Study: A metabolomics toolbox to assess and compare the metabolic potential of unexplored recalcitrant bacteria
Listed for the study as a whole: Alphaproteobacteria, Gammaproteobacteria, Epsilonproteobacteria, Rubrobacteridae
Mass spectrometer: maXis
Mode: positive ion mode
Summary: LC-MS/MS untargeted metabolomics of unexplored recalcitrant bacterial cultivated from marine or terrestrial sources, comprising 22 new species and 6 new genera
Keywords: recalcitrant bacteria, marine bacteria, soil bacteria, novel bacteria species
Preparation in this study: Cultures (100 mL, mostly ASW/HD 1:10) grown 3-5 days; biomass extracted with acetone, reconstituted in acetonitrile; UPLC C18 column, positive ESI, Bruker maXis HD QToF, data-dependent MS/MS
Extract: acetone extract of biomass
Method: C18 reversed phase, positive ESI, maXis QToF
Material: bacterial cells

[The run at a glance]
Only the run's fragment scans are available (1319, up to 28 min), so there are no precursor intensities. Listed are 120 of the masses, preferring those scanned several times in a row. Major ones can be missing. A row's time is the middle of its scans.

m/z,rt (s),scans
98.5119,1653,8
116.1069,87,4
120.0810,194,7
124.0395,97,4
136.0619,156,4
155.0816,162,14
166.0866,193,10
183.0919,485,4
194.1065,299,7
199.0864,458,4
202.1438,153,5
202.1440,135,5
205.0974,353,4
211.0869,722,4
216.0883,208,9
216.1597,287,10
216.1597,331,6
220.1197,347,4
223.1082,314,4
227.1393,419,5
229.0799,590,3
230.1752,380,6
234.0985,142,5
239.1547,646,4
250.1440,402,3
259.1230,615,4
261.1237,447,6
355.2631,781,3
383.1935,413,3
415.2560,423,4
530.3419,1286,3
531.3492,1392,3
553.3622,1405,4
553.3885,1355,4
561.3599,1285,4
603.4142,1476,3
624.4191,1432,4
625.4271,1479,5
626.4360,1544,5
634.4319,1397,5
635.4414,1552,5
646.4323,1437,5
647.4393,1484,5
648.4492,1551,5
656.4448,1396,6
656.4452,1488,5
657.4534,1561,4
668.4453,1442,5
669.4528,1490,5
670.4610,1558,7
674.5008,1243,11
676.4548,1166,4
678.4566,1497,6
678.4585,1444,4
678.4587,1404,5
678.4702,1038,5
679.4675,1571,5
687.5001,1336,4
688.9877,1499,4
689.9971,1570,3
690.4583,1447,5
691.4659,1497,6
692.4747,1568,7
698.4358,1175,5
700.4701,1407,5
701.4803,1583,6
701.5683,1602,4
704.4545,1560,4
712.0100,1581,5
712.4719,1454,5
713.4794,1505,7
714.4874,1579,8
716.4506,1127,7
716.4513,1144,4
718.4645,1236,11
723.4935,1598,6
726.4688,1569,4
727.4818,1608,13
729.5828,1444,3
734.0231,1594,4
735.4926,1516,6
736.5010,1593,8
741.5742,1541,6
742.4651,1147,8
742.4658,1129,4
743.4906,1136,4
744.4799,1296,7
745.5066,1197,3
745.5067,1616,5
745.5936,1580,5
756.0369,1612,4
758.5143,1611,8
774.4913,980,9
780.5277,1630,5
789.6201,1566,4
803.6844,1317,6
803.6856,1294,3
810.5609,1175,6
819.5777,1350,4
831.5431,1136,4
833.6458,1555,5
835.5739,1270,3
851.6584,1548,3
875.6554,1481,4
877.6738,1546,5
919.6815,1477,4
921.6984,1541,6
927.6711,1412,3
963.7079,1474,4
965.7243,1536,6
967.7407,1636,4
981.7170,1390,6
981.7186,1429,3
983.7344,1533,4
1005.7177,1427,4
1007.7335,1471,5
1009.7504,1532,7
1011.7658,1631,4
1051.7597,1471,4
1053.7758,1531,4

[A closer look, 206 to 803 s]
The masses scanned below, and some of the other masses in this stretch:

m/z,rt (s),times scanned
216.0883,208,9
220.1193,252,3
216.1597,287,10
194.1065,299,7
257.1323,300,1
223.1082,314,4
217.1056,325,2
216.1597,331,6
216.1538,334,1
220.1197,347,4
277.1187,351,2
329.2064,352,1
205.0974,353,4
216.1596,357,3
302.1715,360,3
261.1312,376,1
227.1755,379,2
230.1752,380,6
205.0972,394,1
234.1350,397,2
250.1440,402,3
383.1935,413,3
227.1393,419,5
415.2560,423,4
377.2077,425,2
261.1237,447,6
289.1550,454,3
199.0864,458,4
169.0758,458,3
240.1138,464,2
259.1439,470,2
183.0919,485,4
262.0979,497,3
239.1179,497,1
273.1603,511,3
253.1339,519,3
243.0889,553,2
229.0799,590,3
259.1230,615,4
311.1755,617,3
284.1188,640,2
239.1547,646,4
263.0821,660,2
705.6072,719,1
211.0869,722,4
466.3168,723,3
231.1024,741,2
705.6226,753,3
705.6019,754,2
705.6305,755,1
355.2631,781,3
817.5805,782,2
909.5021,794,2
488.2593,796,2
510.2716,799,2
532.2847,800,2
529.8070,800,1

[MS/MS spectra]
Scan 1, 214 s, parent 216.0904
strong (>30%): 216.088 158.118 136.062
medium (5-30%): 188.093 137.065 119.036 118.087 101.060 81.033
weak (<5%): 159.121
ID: Ion formula probably C10H10N5O+.
Fragment ions:
216.088 = C10H10N5O+ (precursor)
188.093 = C9H10N5+ loss of CO
136.062 = C5H6N5+ loss of C5H4O
119.036 = C5H3N4+ loss of C5H7NO
81.033 = C5H5O+ loss of C5H5N5
Structure candidates for C10H9N5O [M+H]+, most likely first:
0.07 7-methyl-7,10-dihydropyrimido[2,1-f]purine-8-carbaldehyde, CC1C(C=O)=CNc2c3ncnc-3ncn21
0.04 kinetin, c1coc(CNc2[nH]cnc3ncnc2-3)c1
0.89 none of these

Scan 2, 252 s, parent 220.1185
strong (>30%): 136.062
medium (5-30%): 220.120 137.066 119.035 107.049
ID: Ion formula probably C10H14N5O+.
Fragment ions:
220.120 = C10H14N5O+ (precursor)
136.062 = C5H6N5+ loss of C5H8O
119.035 = C5H3N4+ loss of C5H11NO
107.049 = C7H7O+ loss of C3H7N5
Structure candidates for C10H13N5O [M+H]+, most likely first:
0.32 Zeatin, CC(=CCNc1nc[nH]c2ncnc1-2)CO
0.68 none of these

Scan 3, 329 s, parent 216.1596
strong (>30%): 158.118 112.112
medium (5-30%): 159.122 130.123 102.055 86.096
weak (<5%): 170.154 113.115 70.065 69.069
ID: C11H22NO3+; most likely C11H21NO3 as [M+H]+. No structure assigned. Class: Carboxylic acids and derivatives.
Fragment ions:
158.118 = C8H16NO2+ loss of C3H6O
130.123 = C7H16NO+ loss of C4H6O2
112.112 = C7H14N+ loss of C4H8O3
102.055 = C4H8NO2+ loss of C7H14O
86.096 = C5H12N+ loss of C6H10O3
Structure candidates for C11H21NO3 [M+H]+, most likely first:
0.38 CCC(C)C(NC(C)CC(C)=O)C(=O)O
0.03 CC(=O)CC(C)NC(CC(C)C)C(=O)O
0.59 none of these

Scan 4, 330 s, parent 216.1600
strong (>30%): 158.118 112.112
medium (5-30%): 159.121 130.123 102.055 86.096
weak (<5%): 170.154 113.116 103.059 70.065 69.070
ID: C11H22NO3+; most likely C11H21NO3 as [M+H]+. No structure assigned. Class: Carboxylic acids and derivatives.
Fragment ions:
158.118 = C8H16NO2+ loss of C3H6O
130.123 = C7H16NO+ loss of C4H6O2
112.112 = C7H14N+ loss of C4H8O3
102.055 = C4H8NO2+ loss of C7H14O
86.096 = C5H12N+ loss of C6H10O3
Structure candidates for C11H21NO3 [M+H]+, most likely first:
0.38 CCC(C)C(NC(C)CC(C)=O)C(=O)O
0.03 CC(=O)CC(C)NC(CC(C)C)C(=O)O
0.59 none of these

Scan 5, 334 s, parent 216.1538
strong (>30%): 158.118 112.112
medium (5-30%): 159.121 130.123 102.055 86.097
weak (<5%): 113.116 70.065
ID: Fragments with one fitting formula: 112.112 C7H14N+, 86.097 C5H12N+. No confident formula. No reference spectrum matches.

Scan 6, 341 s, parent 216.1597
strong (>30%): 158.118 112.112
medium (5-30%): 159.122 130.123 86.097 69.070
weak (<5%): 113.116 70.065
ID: C11H22NO3+; most likely C11H21NO3 as [M+H]+. No structure assigned. Class: Carboxylic acids and derivatives.
Fragment ions:
158.118 = C8H16NO2+ loss of C3H6O
130.123 = C7H16NO+ loss of C4H6O2
112.112 = C7H14N+ loss of C4H8O3
86.097 = C5H12N+ loss of C6H10O3
69.070 = C5H9+ loss of C6H13NO3
Structure candidates for C11H21NO3 [M+H]+, most likely first:
0.38 CCC(C)C(NC(C)CC(C)=O)C(=O)O
0.03 CC(=O)CC(C)NC(CC(C)C)C(=O)O
0.59 none of these

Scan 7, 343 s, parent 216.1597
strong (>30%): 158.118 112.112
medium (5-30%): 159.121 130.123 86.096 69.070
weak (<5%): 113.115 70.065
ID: C11H22NO3+; most likely C11H21NO3 as [M+H]+. No structure assigned. Class: Carboxylic acids and derivatives.
Fragment ions:
158.118 = C8H16NO2+ loss of C3H6O
130.123 = C7H16NO+ loss of C4H6O2
112.112 = C7H14N+ loss of C4H8O3
86.096 = C5H12N+ loss of C6H10O3
69.070 = C5H9+ loss of C6H13NO3
Structure candidates for C11H21NO3 [M+H]+, most likely first:
0.38 CCC(C)C(NC(C)CC(C)=O)C(=O)O
0.03 CC(=O)CC(C)NC(CC(C)C)C(=O)O
0.59 none of these

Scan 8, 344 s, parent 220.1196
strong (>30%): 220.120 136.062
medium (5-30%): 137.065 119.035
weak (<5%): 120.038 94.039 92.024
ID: Composition C10H14N5O+; not identified further. Class: Imidazopyrimidines.
Fragment ions:
220.120 = C10H14N5O+ (precursor)
136.062 = C5H6N5+ loss of C5H8O
119.035 = C5H3N4+ loss of C5H11NO

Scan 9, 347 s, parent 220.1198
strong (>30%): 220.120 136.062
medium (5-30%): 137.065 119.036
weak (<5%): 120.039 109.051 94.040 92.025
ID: Composition C10H14N5O+; not identified further. Class: Imidazopyrimidines.
Fragment ions:
220.120 = C10H14N5O+ (precursor)
136.062 = C5H6N5+ loss of C5H8O
119.036 = C5H3N4+ loss of C5H11NO

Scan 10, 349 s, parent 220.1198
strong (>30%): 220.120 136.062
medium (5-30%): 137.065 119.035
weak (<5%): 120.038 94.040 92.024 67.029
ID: Composition C10H14N5O+; not identified further. Class: Imidazopyrimidines.
Fragment ions:
220.120 = C10H14N5O+ (precursor)
136.062 = C5H6N5+ loss of C5H8O
119.035 = C5H3N4+ loss of C5H11NO

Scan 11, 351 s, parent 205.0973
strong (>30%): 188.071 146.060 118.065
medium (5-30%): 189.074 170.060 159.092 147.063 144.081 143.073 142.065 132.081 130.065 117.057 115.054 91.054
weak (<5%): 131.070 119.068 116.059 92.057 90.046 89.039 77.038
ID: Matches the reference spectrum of Tryptophan. Formula C11H12N2O2, ion [M+H]+, structure NC(Cc1c[nH]c2ccccc12)C(=O)O. Stereochemistry is not determined.
Fragment ions:
188.071 = C11H10NO2+ loss of NH3
170.060 = C11H8NO+ loss of H2O + NH3
159.092 = C10H11N2+ tryptophan immonium
146.060 = C9H8NO+ loss of C2H5NO
144.081 = C10H10N+ loss of CH3NO2
143.073 = C10H9N+•
142.065 = C10H8N+ loss of CH5NO2
132.081 = C9H10N+ loss of C2H3NO2
130.065 = C9H8N+ indolylmethyl (quinolinium)
118.065 = C8H8N+ loss of C3H5NO2
117.057 = C8H7N+•
115.054 = C9H7+ loss of C2H6N2O2
91.054 = C7H7+ loss of C4H6N2O2

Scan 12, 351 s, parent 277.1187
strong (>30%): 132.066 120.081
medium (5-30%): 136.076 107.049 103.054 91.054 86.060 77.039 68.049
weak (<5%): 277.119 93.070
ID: Ion formula probably C14H17N2O4+.
Fragment ions:
277.119 = C14H17N2O4+ (precursor)
136.076 = C8H10NO+ loss of C6H7NO3
132.066 = C5H10NO3+ loss of C9H7NO
120.081 = C8H10N+ loss of C6H7NO4
107.049 = C7H7O+ loss of C7H10N2O3
103.054 = C8H7+ loss of C6H10N2O4
91.054 = C7H7+ loss of C7H10N2O4
86.060 = C4H8NO+ loss of C10H9NO3
77.039 = C6H5+
68.049 = C4H6N+

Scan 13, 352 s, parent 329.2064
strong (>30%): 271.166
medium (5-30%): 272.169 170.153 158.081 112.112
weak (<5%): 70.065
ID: C16H29N2O5+; most likely C16H28N2O5 as [M+H]+. No structure assigned. Class: Carboxylic acids and derivatives.
Fragment ions:
271.166 = C13H23N2O4+ loss of C3H6O
170.153 = C10H20NO+ loss of C6H9NO4
158.081 = C7H12NO3+ loss of C9H17NO2
112.112 = C7H14N+
70.065 = C4H8N+

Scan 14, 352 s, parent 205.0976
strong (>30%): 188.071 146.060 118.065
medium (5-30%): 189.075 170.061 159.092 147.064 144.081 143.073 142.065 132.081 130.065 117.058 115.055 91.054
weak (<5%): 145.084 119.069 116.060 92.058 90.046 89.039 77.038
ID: Neutral formula C11H12N2O2 ([M+H]+); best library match Tryptophan, SMILES NC(Cc1c[nH]c2ccccc12)C(=O)O. Compound class: Organoheterocyclic compounds > Indoles and derivatives.
Fragment ions:
188.071 = C11H10NO2+ loss of NH3
170.061 = C11H8NO+ loss of H2O + NH3
159.092 = C10H11N2+ tryptophan immonium
146.060 = C9H8NO+ loss of C2H5NO
144.081 = C10H10N+ loss of CH3NO2
143.073 = C10H9N+•
142.065 = C10H8N+ loss of CH5NO2
132.081 = C9H10N+ loss of C2H3NO2
130.065 = C9H8N+ indolylmethyl (quinolinium)
118.065 = C8H8N+ loss of C3H5NO2
117.058 = C8H7N+•
115.055 = C9H7+ loss of C2H6N2O2
91.054 = C7H7+ loss of C4H6N2O2

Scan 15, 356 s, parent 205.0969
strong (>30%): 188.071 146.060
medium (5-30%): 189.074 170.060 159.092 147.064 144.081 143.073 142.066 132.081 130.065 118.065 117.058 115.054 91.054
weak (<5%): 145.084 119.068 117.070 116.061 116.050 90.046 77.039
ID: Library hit: Tryptophan; C11H12N2O2; [M+H]+; NC(Cc1c[nH]c2ccccc12)C(=O)O.
Fragment ions:
188.071 = C11H10NO2+ loss of NH3
170.060 = C11H8NO+ loss of H2O + NH3
159.092 = C10H11N2+ tryptophan immonium
146.060 = C9H8NO+ loss of C2H5NO
144.081 = C10H10N+ loss of CH3NO2
143.073 = C10H9N+•
142.066 = C10H8N+ loss of CH5NO2
132.081 = C9H10N+ loss of C2H3NO2
130.065 = C9H8N+ indolylmethyl (quinolinium)
118.065 = C8H8N+ loss of C3H5NO2
117.058 = C8H7N+•
115.054 = C9H7+ loss of C2H6N2O2
91.054 = C7H7+ loss of C4H6N2O2

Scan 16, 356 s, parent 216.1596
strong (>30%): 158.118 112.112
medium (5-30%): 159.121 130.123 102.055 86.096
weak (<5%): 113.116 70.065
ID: C11H22NO3+; most likely C11H21NO3 as [M+H]+. No structure assigned.
Fragment ions:
158.118 = C8H16NO2+ loss of C3H6O
130.123 = C7H16NO+ loss of C4H6O2
112.112 = C7H14N+ loss of C4H8O3
102.055 = C4H8NO2+ loss of C7H14O
86.096 = C5H12N+ loss of C6H10O3
Structure candidates for C11H21NO3 [M+H]+, most likely first:
0.38 CCC(C)C(NC(C)CC(C)=O)C(=O)O
0.03 CC(=O)CC(C)NC(CC(C)C)C(=O)O
0.59 none of these

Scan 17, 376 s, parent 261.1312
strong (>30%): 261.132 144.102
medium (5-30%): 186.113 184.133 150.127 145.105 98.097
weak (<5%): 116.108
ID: Fragments with one fitting formula: 116.108 C6H14NO+, 98.097 C6H12N+. No confident formula. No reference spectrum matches.

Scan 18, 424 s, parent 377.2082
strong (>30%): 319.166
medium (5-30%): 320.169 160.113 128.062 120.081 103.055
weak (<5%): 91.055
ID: Fragments with one fitting formula: 160.113 C11H14N+, 120.081 C8H10N+, 103.055 C8H7+. Ranked ion formulas (unconfirmed): C20H29N2O5+, score 0.29. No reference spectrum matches.

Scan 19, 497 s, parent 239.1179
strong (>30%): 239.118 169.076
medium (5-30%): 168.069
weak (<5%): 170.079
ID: C15H15N2O+; most likely C15H14N2O as [M+H]+. No structure assigned.
Fragment ions:
239.118 = C15H15N2O+ (precursor)
169.076 = C11H9N2+ loss of C4H6O
168.069 = C11H8N2+•

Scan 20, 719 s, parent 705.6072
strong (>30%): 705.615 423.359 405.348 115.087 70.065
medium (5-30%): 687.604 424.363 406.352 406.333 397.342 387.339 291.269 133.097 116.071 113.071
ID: Fragments with one fitting formula: 133.097 C5H13N2O2+, 116.071 C5H10NO2+, 115.087 C5H11N2O+, 113.071 C5H9N2O+, 70.065 C4H8N+. Possible markers: 70.065 (proline immonium). Ranked ion formulas (unconfirmed): C43H82N2O3P+, score 0.08. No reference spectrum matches.

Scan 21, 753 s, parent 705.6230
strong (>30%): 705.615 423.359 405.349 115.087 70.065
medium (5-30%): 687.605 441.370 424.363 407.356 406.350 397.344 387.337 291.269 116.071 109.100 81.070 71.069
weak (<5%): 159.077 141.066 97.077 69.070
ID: Fragments with one fitting formula: 116.071 C5H10NO2+, 115.087 C5H11N2O+, 109.100 C8H13+, 81.070 C6H9+, 70.065 C4H8N+, 69.070 C5H9+. Possible markers: 70.065 (proline immonium). No confident formula. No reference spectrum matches.

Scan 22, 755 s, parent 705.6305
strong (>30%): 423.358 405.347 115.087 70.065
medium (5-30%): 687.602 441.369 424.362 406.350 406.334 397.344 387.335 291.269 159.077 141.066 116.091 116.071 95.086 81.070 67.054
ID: Fragments with one fitting formula: 141.066 C6H9N2O2+, 116.071 C5H10NO2+, 115.087 C5H11N2O+, 95.086 C7H11+, 81.070 C6H9+, 70.065 C4H8N+, 67.054 C5H7+. Possible markers: 70.065 (proline immonium). No confident formula. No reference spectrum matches.

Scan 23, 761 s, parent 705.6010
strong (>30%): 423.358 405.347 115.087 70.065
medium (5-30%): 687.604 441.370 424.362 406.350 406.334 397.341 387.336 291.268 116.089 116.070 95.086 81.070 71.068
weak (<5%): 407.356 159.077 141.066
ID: Fragments with one fitting formula: 116.070 C5H10NO2+, 115.087 C5H11N2O+, 95.086 C7H11+, 81.070 C6H9+, 70.065 C4H8N+. Possible markers: 70.065 (proline immonium). No confident formula. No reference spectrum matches.

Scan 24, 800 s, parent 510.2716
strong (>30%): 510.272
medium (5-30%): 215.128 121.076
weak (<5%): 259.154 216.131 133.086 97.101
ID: Fragments with one fitting formula: 133.086 C6H13O3+, 121.076 C7H9N2+, 97.101 C7H13+. No confident formula. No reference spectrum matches.

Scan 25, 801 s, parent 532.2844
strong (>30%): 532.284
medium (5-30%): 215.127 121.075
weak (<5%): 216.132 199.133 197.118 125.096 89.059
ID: Fragments with one fitting formula: 121.075 C7H9N2+, 89.059 C4H9O2+. Possible markers: 89.059 (polyethylene glycol unit). No confident formula. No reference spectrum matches.

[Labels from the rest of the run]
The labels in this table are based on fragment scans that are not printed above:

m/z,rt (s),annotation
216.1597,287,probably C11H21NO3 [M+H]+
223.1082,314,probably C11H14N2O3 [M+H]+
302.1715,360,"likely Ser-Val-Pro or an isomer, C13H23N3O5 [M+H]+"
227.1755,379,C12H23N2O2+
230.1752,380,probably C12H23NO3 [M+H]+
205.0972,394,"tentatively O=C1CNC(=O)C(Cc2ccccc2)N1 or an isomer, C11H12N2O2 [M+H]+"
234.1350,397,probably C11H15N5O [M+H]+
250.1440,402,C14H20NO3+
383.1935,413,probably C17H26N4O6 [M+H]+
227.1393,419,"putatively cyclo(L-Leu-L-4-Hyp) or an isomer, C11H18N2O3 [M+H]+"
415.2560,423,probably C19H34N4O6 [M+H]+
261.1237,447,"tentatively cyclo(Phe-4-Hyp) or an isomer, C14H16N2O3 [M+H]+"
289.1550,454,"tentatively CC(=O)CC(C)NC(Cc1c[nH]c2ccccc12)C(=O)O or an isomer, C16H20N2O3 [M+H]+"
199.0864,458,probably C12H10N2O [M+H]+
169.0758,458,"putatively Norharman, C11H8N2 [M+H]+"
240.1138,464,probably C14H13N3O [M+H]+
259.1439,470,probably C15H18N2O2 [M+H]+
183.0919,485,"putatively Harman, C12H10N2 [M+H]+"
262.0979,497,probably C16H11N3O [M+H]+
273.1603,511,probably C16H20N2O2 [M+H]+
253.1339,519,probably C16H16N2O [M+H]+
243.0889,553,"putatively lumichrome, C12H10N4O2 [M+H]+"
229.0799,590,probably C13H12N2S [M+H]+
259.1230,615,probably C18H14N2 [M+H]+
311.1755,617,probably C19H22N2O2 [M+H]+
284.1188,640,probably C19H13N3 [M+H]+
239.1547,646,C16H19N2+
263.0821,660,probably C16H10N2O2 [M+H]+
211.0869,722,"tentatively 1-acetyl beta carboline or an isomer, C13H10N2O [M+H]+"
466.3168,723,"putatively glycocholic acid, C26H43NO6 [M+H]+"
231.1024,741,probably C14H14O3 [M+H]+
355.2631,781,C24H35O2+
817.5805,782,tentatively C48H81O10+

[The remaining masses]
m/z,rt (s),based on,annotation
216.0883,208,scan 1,tentatively C10H10N5O+
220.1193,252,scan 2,tentatively C10H14N5O+
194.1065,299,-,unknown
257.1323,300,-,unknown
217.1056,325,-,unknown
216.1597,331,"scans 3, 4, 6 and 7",probably C11H21NO3 [M+H]+
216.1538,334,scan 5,unknown
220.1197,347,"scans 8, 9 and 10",C10H14N5O+
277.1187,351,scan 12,tentatively C14H17N2O4+
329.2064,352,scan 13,probably C16H28N2O5 [M+H]+
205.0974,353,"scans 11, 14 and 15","putatively Tryptophan, C11H12N2O2 [M+H]+"
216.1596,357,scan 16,probably C11H21NO3 [M+H]+
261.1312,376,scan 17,unknown
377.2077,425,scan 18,unknown
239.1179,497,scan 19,probably C15H14N2O [M+H]+
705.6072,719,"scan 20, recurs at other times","unknown (perhaps background, or a peak's tail)"
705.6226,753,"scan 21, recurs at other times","unknown (perhaps background, or a peak's tail)"
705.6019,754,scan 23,unknown
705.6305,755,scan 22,unknown
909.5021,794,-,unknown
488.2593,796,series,"probably an ethoxylated polymer, one of a series 44.026 Da apart in neutral mass"
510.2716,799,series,"probably an ethoxylated polymer, one of a series 44.026 Da apart in neutral mass"
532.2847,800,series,"probably an ethoxylated polymer, one of a series 44.026 Da apart in neutral mass"
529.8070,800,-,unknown